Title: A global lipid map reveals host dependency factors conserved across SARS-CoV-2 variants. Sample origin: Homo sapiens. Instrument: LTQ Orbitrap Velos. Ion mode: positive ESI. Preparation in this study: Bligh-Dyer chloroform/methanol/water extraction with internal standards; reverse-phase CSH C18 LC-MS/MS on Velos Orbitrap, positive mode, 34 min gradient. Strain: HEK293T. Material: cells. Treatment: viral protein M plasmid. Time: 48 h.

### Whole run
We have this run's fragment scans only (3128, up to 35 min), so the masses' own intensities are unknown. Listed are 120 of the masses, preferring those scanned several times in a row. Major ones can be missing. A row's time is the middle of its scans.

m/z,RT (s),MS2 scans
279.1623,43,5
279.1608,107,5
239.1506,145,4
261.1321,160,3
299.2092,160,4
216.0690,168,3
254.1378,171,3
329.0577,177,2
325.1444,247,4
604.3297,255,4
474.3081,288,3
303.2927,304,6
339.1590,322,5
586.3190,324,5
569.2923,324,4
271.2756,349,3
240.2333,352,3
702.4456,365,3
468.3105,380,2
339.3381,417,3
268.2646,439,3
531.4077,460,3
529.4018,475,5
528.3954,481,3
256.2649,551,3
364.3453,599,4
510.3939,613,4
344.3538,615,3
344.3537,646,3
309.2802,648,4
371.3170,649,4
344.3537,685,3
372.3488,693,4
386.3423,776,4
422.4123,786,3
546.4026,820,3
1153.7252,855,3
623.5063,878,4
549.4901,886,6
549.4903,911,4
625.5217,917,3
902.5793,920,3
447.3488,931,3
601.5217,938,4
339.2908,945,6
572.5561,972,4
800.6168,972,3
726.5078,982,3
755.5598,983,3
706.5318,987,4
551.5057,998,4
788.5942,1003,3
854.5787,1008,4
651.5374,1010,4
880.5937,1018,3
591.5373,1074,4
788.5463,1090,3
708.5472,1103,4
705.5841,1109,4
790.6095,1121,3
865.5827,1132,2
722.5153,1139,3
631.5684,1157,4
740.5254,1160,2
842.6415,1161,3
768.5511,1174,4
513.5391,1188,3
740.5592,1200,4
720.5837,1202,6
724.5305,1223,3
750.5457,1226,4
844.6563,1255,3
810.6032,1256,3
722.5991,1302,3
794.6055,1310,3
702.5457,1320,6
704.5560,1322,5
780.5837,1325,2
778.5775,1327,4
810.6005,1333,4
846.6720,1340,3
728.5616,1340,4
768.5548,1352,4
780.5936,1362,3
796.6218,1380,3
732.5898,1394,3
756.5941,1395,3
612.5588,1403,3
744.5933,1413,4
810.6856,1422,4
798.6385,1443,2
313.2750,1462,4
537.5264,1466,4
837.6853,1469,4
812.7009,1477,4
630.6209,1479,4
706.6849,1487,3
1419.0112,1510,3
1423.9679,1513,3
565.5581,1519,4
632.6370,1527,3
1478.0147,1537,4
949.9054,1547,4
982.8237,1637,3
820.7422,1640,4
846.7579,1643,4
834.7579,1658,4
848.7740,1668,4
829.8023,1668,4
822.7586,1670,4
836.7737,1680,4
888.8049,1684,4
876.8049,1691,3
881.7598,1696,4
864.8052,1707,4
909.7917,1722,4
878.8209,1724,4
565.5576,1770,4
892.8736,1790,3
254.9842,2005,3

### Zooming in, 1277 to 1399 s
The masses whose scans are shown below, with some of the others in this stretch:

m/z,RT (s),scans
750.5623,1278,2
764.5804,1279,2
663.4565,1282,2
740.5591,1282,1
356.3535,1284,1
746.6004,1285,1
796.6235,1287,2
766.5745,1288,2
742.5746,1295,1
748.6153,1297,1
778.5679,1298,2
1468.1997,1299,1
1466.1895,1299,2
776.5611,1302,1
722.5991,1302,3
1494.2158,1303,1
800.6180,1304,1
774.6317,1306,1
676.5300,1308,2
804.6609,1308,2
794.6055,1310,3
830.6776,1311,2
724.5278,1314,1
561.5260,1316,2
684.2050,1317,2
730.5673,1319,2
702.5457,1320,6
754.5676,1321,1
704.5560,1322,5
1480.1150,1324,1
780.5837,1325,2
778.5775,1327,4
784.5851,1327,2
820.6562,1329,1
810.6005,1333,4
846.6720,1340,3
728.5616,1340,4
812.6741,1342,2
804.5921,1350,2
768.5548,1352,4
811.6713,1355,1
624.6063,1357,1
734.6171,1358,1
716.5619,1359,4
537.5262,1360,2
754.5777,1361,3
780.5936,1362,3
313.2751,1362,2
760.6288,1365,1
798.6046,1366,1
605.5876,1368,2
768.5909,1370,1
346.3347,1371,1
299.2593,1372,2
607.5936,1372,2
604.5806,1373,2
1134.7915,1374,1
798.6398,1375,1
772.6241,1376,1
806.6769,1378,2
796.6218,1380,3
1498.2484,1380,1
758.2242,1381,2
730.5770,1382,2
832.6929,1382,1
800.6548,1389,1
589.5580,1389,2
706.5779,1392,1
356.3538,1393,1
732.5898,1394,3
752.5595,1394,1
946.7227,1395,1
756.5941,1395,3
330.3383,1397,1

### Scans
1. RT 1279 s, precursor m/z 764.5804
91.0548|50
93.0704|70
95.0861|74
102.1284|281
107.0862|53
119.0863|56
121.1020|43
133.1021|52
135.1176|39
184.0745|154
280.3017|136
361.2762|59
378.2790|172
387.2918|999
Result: By mass alone: 133.1021 C10H13+, 119.0863 C9H11+, 107.0862 C8H11+, 102.1284 C6H16N+, 95.0861 C7H11+, 93.0704 C7H9+, 91.0548 C7H7+.

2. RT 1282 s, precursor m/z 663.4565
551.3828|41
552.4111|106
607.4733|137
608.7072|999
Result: Ion formula C42H64O4P+; adduct and structure open. This scan alone may not settle the call. Some main peaks are unassigned, so the spectrum may be mixed.

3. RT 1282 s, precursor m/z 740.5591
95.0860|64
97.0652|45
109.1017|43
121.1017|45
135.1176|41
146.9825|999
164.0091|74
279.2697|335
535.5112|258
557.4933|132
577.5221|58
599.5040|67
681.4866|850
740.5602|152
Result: Likely formula C40H80NO7P ([M+Na]+, ion C40H80NNaO7P+). Class: Glycerophospholipids.
Assigned peaks: 740.5602 C40H80NNaO7P+ (precursor); 681.4866 C37H71NaO7P+ (loss of C3H9N); 577.5221 C37H69O4+; 535.5112 C35H67O3+; 279.2697 C19H35O+; 164.0091 C2H8NNaO4P+; 146.9825 C2H5NaO4P+; 135.1176 C10H15+; 121.1017 C9H13+; 109.1017 C8H13+; 97.0652 C6H9O+; 95.0860 C7H11+

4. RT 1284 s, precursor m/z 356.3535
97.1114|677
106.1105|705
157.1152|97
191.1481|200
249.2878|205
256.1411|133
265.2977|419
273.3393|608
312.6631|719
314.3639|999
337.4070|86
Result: Ion formula probably C22H46NO2+. Some main peaks are unassigned, so the spectrum may be mixed.

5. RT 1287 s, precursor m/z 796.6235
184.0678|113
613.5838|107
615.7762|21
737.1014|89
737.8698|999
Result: Ion formula probably C46H87NO7P+. Some main peaks are unassigned, so the spectrum may be mixed.

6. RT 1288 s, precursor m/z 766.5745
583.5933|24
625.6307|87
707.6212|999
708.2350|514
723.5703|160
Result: Ion formula probably C44H81NO7P+. This scan alone may not settle the call. Some main peaks are unassigned, so the spectrum may be mixed.

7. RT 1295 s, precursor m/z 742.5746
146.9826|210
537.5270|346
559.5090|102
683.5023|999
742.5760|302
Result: Likely formula C40H82NO7P ([M+Na]+, ion C40H82NNaO7P+). Class: Glycerophospholipids.
Assigned peaks: 742.5760 C40H82NNaO7P+ (precursor); 683.5023 C37H73NaO7P+ (loss of C3H9N); 537.5270 C35H69O3+; 146.9826 C2H5NaO4P+

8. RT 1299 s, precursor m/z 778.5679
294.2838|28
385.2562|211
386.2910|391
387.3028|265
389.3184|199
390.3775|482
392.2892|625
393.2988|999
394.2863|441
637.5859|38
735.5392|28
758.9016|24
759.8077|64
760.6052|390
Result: Ion formula probably C45H79NO7P+. What was isolated is the M+2 isotope of that ion.

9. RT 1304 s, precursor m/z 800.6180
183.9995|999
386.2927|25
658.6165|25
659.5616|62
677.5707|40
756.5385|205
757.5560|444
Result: Ion formula C45H87NO8P+; adduct and structure open. This scan alone may not settle the call.

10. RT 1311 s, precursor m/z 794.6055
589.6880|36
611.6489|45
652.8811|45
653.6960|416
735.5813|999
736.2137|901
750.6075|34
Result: Ion formula C44H86NNaO7P+; adduct and structure open. This scan alone may not settle the call. Some main peaks are unassigned, so the spectrum may be mixed.

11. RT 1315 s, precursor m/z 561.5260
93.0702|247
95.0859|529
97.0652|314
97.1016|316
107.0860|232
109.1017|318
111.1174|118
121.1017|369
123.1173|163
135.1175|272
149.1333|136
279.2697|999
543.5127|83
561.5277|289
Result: Ion formula probably C37H69O3+.
Assigned peaks: 561.5277 C37H69O3+ (precursor); 279.2697 C19H35O+; 149.1333 C11H17+; 135.1175 C10H15+; 123.1173 C9H15+; 121.1017 C9H13+; 111.1174 C8H15+; 109.1017 C8H13+; 107.0860 C8H11+; 97.1016 C7H13+; 97.0652 C6H9O+; 95.0859 C7H11+; 93.0702 C7H9+

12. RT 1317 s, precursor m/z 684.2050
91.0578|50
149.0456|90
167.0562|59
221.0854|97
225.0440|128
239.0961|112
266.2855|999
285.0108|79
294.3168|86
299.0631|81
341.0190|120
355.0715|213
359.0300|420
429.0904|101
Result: Reads as siloxane background ion.

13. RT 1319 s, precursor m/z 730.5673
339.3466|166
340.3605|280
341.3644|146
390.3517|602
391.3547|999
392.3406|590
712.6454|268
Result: Ion formula probably C41H79NO7P+. What was isolated is the M+2 isotope of that ion.

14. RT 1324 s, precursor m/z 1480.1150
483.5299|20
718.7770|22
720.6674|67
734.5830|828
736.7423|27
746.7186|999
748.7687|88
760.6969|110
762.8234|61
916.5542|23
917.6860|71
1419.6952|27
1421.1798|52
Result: Ion formula probably C84H157N2O14P2+. This ion alone may not settle the call. Some main peaks are unassigned, so the spectrum may be mixed.

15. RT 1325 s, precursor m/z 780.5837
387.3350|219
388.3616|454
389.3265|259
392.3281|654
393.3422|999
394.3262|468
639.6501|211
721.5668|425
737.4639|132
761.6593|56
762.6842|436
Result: Ion formula probably C45H81NO7P+. What was isolated is the M+2 isotope of that ion.

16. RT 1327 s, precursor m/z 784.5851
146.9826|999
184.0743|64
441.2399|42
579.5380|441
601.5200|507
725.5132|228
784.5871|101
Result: Ion formula probably C42H84NNaO8P+.
Assigned peaks: 784.5871 C42H84NNaO8P+ (precursor); 725.5132 C39H75NaO8P+ (loss of C3H9N); 579.5380 C37H71O4+; 441.2399 C21H39NaO6P+; 146.9826 C2H5NaO4P+

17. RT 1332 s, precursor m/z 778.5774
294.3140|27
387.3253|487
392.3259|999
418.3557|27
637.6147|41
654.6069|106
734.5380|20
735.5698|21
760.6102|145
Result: Ion formula C45H81NO7P+; adduct and structure open. This scan alone may not settle the call.

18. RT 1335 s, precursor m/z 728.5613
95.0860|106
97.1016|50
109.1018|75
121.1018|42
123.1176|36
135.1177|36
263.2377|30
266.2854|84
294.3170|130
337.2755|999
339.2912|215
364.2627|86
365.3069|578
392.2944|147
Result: Likely formula C41H78NO7P ([M+H]+, ion C41H79NO7P+). Class: Glycerophospholipids.
Assigned peaks: 392.2944 C20H43NO4P+; 365.3069 C23H41O3+; 364.2627 C18H39NO4P+; 339.2912 C21H39O3+; 337.2755 C21H37O3+; 294.3170 C20H40N+; 266.2854 C18H36N+; 121.1018 C9H13+; 109.1018 C8H13+; 97.1016 C7H13+; 95.0860 C7H11+

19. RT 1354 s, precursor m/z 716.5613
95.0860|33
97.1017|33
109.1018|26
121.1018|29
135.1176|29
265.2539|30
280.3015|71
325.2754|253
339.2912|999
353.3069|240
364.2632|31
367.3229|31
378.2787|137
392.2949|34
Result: Likely formula C40H78NO7P ([M+H]+, ion C40H79NO7P+). Class: Glycerophospholipids.
Assigned peaks: 378.2787 C19H41NO4P+; 353.3069 C22H41O3+; 339.2912 C21H39O3+; 325.2754 C20H37O3+; 280.3015 C19H38N+

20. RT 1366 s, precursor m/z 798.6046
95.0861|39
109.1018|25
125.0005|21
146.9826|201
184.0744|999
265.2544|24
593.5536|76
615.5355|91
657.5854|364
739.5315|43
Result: Ion formula C45H85NO8P+; adduct and structure open. Class: Glycerophospholipids.
Assigned peaks: 739.5315 C42H76O8P+ (loss of C3H9N); 657.5854 C43H77O4+; 615.5355 C40H71O4+; 593.5536 C38H73O4+; 184.0744 C5H15NO4P+

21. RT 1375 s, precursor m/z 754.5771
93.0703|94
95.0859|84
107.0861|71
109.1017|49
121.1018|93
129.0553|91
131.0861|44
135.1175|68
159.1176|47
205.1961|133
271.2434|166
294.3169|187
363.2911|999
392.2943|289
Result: Ion formula C43H81NO7P+; adduct and structure open. Class: Glycerophospholipids.
Assigned peaks: 392.2943 C20H43NO4P+; 363.2911 C23H39O3+; 294.3169 C20H40N+; 271.2434 C20H31+; 205.1961 C15H25+; 159.1176 C12H15+; 135.1175 C10H15+; 131.0861 C10H11+; 129.0553 C6H9O3+; 121.1018 C9H13+; 109.1017 C8H13+; 107.0861 C8H11+; 95.0859 C7H11+; 93.0703 C7H9+

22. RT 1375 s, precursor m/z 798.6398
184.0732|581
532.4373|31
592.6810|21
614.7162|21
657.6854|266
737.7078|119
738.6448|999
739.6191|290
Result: Lipid: PC O-38:3 (C46H88NO7P, [M+H]+).

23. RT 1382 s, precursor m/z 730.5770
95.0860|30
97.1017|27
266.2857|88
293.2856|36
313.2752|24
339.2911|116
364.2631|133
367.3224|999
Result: Ion formula C41H81NO7P+; adduct and structure open. Class: Glycerophospholipids.
Assigned peaks: 367.3224 C23H43O3+; 364.2631 C18H39NO4P+; 339.2911 C21H39O3+; 266.2857 C18H36N+

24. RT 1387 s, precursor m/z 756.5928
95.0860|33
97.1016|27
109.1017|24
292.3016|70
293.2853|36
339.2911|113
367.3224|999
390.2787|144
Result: Ion formula C43H83NO7P+; adduct and structure open. Class: Glycerophospholipids.
Assigned peaks: 390.2787 C20H41NO4P+; 367.3224 C23H43O3+; 339.2911 C21H39O3+; 292.3016 C20H38N+

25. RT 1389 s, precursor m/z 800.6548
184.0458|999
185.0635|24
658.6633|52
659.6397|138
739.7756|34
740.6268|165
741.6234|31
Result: Ion formula probably C46H91NO7P+. This scan alone may not settle the call.

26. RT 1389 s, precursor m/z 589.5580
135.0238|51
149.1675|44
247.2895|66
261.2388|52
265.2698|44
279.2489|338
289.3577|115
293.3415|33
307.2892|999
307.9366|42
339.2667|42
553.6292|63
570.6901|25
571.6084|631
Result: Ion formula probably C39H73O3+. This scan alone may not settle the call. Some main peaks are unassigned, so the spectrum may be mixed.

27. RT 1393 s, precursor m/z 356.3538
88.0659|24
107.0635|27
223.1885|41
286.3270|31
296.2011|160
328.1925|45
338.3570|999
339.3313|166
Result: Ion formula C22H46NO2+; adduct and structure open. Some main peaks are unassigned, so the spectrum may be mixed.

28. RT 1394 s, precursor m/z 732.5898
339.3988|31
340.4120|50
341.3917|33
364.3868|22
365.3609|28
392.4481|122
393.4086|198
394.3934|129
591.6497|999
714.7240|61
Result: Ion formula probably C41H83NO7P+. This scan alone may not settle the call. Some main peaks are unassigned, so the spectrum may be mixed.

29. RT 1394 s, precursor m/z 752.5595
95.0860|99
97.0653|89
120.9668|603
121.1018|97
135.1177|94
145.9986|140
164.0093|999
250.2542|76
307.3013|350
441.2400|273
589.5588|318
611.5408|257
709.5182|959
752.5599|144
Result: Likely formula C41H80NO7P ([M+Na]+, ion C41H80NNaO7P+). This scan alone may not settle the call.
Assigned peaks: 752.5599 C41H80NNaO7P+ (precursor); 709.5182 C39H75NaO7P+ (loss of C2H5N); 611.5408 C39H72NaO3+; 589.5588 C39H73O3+; 441.2400 C21H39NaO6P+; 307.3013 C21H39O+; 250.2542 C17H32N+; 164.0093 C2H8NNaO4P+; 145.9986 C2H6NNaO3P+; 135.1177 C10H15+; 121.1018 C9H13+; 97.0653 C6H9O+; 95.0860 C7H11+

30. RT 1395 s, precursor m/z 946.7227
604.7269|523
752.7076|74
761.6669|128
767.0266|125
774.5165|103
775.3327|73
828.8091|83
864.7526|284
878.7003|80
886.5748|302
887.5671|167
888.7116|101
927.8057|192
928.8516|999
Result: Ion formula probably C52H100NO13+. This scan alone may not settle the call. Some main peaks are unassigned, so the spectrum may be mixed.

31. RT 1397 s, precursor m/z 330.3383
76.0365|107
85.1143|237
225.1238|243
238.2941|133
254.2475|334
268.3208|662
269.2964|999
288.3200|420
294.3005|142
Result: Ion formula probably C20H44NO2+. Some main peaks are unassigned, so the spectrum may be mixed.

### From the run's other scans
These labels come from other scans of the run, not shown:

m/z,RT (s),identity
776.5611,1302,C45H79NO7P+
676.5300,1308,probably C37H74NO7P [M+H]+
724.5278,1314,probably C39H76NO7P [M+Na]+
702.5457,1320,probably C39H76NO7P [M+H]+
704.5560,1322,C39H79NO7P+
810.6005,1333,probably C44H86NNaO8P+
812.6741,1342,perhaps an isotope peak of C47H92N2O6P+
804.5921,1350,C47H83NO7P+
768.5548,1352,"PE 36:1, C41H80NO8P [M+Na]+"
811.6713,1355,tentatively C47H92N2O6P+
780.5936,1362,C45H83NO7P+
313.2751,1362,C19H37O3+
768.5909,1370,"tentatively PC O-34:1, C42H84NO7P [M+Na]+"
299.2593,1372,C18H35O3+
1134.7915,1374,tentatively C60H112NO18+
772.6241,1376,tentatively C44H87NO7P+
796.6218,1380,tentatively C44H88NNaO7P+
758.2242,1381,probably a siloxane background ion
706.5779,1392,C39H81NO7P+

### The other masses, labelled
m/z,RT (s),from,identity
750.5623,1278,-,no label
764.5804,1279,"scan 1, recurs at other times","no label (perhaps background, or a peak's tail)"
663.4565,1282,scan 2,probably C42H64O4P+ (the spectrum may be mixed)
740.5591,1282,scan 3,probably C40H80NO7P [M+Na]+
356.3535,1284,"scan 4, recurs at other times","tentatively C22H46NO2+ (the spectrum may be mixed) (perhaps background, or a peak's tail)"
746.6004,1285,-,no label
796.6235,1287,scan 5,tentatively C46H87NO7P+ (the spectrum may be mixed)
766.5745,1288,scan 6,tentatively C44H81NO7P+ (the spectrum may be mixed)
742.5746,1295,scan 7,probably C40H82NO7P [M+Na]+
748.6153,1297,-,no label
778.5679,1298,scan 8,perhaps an isotope peak of C45H79NO7P+
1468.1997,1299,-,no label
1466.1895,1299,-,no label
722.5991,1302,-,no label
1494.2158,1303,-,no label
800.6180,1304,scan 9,probably C45H87NO8P+
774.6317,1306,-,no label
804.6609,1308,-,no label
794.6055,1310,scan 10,probably C44H86NNaO7P+ (the spectrum may be mixed)
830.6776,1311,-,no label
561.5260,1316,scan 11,tentatively C37H69O3+
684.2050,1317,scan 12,probably a siloxane background ion
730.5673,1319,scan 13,perhaps an isotope peak of C41H79NO7P+
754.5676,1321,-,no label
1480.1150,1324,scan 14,tentatively C84H157N2O14P2+ (the spectrum may be mixed)
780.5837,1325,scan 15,perhaps an isotope peak of C45H81NO7P+
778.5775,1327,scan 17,probably C45H81NO7P+
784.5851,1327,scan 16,tentatively C42H84NNaO8P+
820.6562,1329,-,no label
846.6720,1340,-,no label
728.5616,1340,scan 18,probably C41H78NO7P [M+H]+
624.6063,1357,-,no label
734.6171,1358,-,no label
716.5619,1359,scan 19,probably C40H78NO7P [M+H]+
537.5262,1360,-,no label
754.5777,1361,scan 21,C43H81NO7P+
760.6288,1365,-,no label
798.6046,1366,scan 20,C45H85NO8P+
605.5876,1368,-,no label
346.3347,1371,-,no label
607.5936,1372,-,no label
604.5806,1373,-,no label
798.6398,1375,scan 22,"PC O-38:3, C46H88NO7P [M+H]+"
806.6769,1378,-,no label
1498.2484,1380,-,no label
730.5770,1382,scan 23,C41H81NO7P+
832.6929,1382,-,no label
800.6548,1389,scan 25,tentatively C46H91NO7P+
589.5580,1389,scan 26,tentatively C39H73O3+ (the spectrum may be mixed)
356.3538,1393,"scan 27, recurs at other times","probably C22H46NO2+ (the spectrum may be mixed) (perhaps background, or a peak's tail)"
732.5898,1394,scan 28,tentatively C41H83NO7P+ (the spectrum may be mixed)
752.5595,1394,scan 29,probably C41H80NO7P [M+Na]+
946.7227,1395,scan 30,tentatively C52H100NO13+ (the spectrum may be mixed)
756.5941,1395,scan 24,C43H83NO7P+
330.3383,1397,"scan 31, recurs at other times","tentatively C20H44NO2+ (the spectrum may be mixed) (perhaps background, or a peak's tail)"